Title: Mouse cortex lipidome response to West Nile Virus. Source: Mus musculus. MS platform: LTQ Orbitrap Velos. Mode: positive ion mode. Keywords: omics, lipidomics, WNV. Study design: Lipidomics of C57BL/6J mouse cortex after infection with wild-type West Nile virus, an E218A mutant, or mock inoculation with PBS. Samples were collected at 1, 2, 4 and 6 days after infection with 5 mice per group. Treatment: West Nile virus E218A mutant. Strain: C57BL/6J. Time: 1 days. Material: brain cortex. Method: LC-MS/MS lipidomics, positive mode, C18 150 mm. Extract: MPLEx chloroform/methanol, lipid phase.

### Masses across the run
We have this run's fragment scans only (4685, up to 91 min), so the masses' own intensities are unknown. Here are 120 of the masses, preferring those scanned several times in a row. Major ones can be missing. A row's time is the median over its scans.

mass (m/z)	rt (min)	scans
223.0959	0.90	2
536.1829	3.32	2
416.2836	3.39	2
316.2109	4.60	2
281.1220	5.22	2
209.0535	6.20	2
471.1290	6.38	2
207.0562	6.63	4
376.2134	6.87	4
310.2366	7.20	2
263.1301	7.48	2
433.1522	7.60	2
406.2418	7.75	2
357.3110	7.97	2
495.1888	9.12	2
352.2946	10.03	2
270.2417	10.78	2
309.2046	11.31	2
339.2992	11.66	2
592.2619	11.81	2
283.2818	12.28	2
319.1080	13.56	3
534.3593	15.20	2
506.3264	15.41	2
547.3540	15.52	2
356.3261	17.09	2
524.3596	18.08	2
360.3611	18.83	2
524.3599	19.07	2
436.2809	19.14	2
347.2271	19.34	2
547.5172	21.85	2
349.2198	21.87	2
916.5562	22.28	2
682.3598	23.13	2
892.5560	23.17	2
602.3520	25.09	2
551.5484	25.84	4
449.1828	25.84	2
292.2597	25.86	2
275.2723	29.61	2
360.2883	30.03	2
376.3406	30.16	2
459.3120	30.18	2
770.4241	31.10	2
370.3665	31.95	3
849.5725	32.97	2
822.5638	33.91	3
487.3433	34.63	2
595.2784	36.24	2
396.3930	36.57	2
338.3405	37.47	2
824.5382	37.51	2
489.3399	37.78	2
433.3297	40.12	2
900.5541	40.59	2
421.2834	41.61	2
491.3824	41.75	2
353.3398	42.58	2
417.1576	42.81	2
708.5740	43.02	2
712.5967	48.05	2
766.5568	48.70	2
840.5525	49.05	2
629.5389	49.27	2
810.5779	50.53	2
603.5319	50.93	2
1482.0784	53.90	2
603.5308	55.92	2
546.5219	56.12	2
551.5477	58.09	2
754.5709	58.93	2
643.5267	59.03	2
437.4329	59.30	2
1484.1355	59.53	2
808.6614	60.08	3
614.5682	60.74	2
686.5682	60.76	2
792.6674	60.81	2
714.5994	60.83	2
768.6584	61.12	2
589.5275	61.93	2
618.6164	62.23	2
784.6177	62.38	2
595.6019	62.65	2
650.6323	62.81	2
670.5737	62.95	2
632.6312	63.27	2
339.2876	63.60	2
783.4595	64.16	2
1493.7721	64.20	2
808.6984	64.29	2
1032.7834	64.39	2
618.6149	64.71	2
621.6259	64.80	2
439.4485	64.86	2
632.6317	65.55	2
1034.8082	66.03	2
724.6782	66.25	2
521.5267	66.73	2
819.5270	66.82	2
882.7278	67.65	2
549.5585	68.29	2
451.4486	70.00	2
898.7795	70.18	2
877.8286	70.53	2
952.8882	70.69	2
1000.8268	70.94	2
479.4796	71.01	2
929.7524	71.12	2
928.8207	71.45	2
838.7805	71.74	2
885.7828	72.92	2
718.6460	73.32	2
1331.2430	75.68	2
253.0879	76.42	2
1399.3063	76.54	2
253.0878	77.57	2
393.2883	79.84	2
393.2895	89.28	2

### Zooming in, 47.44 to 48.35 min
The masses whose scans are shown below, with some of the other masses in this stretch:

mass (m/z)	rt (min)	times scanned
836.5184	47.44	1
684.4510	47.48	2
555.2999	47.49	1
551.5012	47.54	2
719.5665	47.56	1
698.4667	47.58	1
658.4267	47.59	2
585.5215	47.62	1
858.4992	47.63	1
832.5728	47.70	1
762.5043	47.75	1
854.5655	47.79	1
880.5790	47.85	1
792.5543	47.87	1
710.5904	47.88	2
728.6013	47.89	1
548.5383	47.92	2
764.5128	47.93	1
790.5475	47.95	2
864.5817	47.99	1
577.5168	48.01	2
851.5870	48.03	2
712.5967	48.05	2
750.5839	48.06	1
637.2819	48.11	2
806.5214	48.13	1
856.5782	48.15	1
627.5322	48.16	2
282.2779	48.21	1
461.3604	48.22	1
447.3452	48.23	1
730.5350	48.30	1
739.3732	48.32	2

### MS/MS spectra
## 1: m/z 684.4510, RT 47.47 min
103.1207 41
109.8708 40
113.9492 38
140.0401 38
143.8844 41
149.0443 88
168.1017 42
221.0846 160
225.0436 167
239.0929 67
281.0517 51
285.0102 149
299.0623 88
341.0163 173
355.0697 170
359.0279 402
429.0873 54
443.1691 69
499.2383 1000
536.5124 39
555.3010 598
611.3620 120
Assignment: Likely siloxane background ion. (p = 0.95)

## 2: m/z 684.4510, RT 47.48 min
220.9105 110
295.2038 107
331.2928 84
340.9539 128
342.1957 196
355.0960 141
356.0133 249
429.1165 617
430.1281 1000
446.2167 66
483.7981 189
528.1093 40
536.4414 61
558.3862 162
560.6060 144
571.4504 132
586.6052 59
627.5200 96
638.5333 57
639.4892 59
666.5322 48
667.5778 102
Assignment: Likely siloxane background ion. A better scan would help confirm this. (p = 0.93)

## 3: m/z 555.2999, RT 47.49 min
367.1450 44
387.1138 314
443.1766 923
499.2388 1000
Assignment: C36H44O3P+; most likely C36H43O3P as [M+H]+. No structure assigned. (p = 0.86). Likely class: Benzene and substituted derivatives.
Peaks:
367.1450: C22H24O3P+ (C14H20 lost)
387.1138: C24H20O3P+ (C12H24 lost)
443.1766: C28H28O3P+ (C8H16 lost)
499.2388: C32H36O3P+ (C4H8 lost)

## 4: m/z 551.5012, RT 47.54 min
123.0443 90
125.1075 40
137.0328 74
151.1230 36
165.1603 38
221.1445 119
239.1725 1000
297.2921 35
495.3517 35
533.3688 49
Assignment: Composition C35H67O4+; not identified further. A better scan would help confirm this.

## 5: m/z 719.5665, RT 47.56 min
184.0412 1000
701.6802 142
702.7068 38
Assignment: Ion formula probably C39H80N2O7P+. A better scan would help confirm this.

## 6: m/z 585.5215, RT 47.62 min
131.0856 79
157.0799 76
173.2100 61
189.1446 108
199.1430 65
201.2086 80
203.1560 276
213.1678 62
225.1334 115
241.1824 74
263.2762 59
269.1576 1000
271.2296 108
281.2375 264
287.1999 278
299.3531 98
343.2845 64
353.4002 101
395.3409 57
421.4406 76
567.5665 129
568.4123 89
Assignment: Ion formula probably C39H69O3+. A better scan would help confirm this. Some main peaks are unassigned, so the spectrum may be mixed.

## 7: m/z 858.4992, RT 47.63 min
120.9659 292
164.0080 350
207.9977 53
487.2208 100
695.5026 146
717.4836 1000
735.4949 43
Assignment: Likely the lipid PE 44:12 (C49H74NO8P, [M+Na]+). (p = 0.76).
Peaks:
164.0080: C2H8NNaO4P+
207.9977: C3H8NNaO6P+
487.2208: C25H37NaO6P+
717.4836: C47H66NaO4+ (C2H8NO4P lost)

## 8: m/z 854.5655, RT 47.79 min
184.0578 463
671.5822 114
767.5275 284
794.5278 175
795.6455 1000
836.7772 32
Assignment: Ion formula probably C50H81NO8P+. A better scan would help confirm this.

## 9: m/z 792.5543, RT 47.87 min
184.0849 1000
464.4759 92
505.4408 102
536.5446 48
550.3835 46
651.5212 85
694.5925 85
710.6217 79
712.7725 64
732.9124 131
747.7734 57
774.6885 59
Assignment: Ion formula probably C45H79NO8P+. A better scan would help confirm this. (p = 0.68).
Peaks:
505.4408: C36H57O+
550.3835: C28H57NO7P+

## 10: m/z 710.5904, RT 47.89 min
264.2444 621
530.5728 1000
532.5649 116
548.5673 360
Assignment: Composition C42H80NO7+; not identified further. A better scan would help confirm this.

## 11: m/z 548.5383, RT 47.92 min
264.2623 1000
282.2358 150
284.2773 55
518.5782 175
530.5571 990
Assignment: Composition C36H70NO2+; not identified further. A better scan would help confirm this. Some main peaks are unassigned, so the spectrum may be mixed.

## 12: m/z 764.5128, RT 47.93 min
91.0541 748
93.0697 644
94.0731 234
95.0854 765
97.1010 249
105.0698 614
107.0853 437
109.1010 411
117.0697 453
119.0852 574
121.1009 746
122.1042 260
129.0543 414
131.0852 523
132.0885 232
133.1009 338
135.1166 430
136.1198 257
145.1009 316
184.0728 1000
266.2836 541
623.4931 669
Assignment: Fragments with one fitting formula: 145.1009 C11H13+, 135.1166 C10H15+, 133.1009 C10H13+, 131.0852 C10H11+, 129.0543 C6H9O3+, 121.1009 C9H13+, 119.0852 C9H11+, 117.0697 C9H9+, 109.1010 C8H13+, 107.0853 C8H11+, 105.0698 C8H9+, 97.1010 C7H13+, 95.0854 C7H11+, 93.0697 C7H9+, 91.0541 C7H7+. No formula scored well. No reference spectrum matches.

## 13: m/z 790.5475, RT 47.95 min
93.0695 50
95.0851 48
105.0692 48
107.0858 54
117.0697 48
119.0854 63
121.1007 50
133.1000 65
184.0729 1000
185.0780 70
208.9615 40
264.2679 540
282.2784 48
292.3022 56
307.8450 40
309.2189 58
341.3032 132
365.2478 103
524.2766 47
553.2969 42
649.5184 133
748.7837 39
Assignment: Fragments with one fitting formula: 121.1007 C9H13+, 119.0854 C9H11+, 107.0858 C8H11+. No formula scored well. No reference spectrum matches.

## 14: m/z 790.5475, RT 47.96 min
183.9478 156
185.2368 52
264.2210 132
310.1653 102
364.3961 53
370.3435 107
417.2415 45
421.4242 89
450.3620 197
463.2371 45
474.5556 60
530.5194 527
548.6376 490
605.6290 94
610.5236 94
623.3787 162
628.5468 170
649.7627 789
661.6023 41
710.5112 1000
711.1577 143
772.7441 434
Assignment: Ion formula probably C42H80NO10S+. A better scan would help confirm this.

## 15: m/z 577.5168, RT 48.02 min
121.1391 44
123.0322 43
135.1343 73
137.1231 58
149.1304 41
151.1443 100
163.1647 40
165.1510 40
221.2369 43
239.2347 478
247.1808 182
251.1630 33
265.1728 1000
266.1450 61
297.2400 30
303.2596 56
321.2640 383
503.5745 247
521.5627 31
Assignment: Composition C37H69O4+; not identified further. A better scan would help confirm this.

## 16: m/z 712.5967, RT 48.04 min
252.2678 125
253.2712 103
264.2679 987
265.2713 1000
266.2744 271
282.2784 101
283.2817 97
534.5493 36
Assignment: Ion formula probably C42H80NO7+. The selected precursor is its M+2 isotope peak.

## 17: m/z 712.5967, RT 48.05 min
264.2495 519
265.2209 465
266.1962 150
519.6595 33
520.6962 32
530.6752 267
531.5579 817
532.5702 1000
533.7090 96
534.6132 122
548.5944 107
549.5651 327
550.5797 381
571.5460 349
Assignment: Ion formula probably C42H80NO7+. The selected precursor is its M+2 isotope peak.

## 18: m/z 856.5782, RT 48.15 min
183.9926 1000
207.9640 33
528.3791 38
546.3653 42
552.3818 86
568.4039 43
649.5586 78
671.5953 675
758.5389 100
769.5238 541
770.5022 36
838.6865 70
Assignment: Composition C50H83NO8P+; not identified further. A better scan would help confirm this.

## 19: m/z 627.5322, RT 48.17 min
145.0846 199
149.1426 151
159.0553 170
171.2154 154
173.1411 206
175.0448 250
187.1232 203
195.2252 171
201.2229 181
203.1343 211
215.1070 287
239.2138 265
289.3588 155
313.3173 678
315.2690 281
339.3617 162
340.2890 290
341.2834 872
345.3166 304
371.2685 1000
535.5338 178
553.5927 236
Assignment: Composition C41H71O4+; not identified further. A better scan would help confirm this.

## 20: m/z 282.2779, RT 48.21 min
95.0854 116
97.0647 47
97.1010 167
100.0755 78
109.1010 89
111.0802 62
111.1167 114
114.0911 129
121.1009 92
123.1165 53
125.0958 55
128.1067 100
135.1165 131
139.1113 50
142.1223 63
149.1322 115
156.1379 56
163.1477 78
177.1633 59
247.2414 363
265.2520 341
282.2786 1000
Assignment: Tentatively the lipid FA 18:1 amide (C18H35NO, [M+H]+). (p = 0.51).
Peaks:
95.0854: C7H11+ (C11H25NO lost)
97.0647: C6H9O+ (C12H27N lost)
97.1010: C7H13+ (C11H23NO lost)
100.0755: C5H10NO+ (C13H26 lost)
109.1010: C8H13+ (C10H23NO lost)
111.0802: C7H11O+ (C11H25N lost)
111.1167: C8H15+ (C10H21NO lost)
114.0911: C6H12NO+ (C12H24 lost)
121.1009: C9H13+
123.1165: C9H15+ (C9H21NO lost)
125.0958: C8H13O+ (C10H23N lost)
128.1067: C7H14NO+ (C11H22 lost)
135.1165: C10H15+
139.1113: C9H15O+ (C9H21N lost)
142.1223: C8H16NO+ (C10H20 lost)
149.1322: C11H17+
156.1379: C9H18NO+ (C9H18 lost)
247.2414: C18H31+ (H2O + NH3 lost)
265.2520: C18H33O+ (NH3 lost)
282.2786: C18H36NO+ precursor

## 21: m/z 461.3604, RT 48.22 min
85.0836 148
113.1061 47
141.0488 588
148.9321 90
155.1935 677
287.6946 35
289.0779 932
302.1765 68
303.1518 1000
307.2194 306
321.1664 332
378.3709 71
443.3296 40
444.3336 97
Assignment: Composition C29H49O4+; not identified further. A better scan would help confirm this. Some main peaks are unassigned, so the spectrum may be mixed.

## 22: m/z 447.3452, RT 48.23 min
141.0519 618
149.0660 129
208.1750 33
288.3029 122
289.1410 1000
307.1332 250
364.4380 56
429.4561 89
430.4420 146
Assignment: Ion formula probably C28H47O4+. A better scan would help confirm this. Some main peaks are unassigned, so the spectrum may be mixed.

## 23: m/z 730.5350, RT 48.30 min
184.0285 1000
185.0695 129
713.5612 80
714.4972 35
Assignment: Ion formula probably C40H77NO8P+. (p = 0.77). Likely class: Glycerophospholipids.
Peaks:
184.0285: C8H9O3P+•

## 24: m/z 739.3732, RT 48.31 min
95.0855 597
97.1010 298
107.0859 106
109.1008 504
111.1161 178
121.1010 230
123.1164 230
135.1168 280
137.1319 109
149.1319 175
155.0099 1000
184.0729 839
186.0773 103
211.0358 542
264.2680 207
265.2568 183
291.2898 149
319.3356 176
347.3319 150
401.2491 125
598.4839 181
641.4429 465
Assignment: Fragments with one fitting formula: 149.1319 C11H17+, 137.1319 C10H17+, 135.1168 C10H15+, 123.1164 C9H15+, 121.1010 C9H13+, 111.1161 C8H15+, 109.1008 C8H13+, 107.0859 C8H11+, 97.1010 C7H13+, 95.0855 C7H11+. No formula scored well. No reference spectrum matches.

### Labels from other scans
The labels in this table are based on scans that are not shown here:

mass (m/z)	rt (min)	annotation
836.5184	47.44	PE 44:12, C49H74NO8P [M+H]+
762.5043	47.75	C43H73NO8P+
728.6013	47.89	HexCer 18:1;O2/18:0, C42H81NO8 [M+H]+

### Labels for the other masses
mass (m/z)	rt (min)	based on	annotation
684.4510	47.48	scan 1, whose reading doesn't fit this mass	no label
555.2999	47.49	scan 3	probably C36H43O3P [M+H]+
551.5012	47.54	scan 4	probably C35H67O4+
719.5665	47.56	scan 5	tentatively C39H80N2O7P+
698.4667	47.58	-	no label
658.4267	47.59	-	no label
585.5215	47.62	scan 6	tentatively C39H69O3+ (the spectrum may be mixed)
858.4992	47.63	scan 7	likely PE 44:12, C49H74NO8P [M+Na]+
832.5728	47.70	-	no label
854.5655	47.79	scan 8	tentatively C50H81NO8P+
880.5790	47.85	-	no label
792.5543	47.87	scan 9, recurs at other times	tentatively C45H79NO8P+ (perhaps background, or a peak's tail)
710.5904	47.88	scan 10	probably C42H80NO7+
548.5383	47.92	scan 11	probably C36H70NO2+ (the spectrum may be mixed)
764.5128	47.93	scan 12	no label
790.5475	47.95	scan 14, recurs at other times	tentatively C42H80NO10S+ (perhaps background, or a peak's tail)
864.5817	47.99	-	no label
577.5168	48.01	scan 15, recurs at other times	probably C37H69O4+ (perhaps background, or a peak's tail)
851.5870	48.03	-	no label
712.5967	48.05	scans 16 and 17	perhaps an isotope peak of C42H80NO7+
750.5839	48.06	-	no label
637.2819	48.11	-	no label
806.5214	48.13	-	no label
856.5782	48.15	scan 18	probably C50H83NO8P+
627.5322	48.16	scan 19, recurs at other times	probably C41H71O4+ (perhaps background, or a peak's tail)
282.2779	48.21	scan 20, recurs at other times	tentatively FA 18:1 amide, C18H35NO [M+H]+, usually a lab contaminant (perhaps background, or a peak's tail)
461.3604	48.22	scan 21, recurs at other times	probably C29H49O4+ (the spectrum may be mixed) (perhaps background, or a peak's tail)
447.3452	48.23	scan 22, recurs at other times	tentatively C28H47O4+ (the spectrum may be mixed) (perhaps background, or a peak's tail)
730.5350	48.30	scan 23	tentatively C40H77NO8P+
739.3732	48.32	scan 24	no label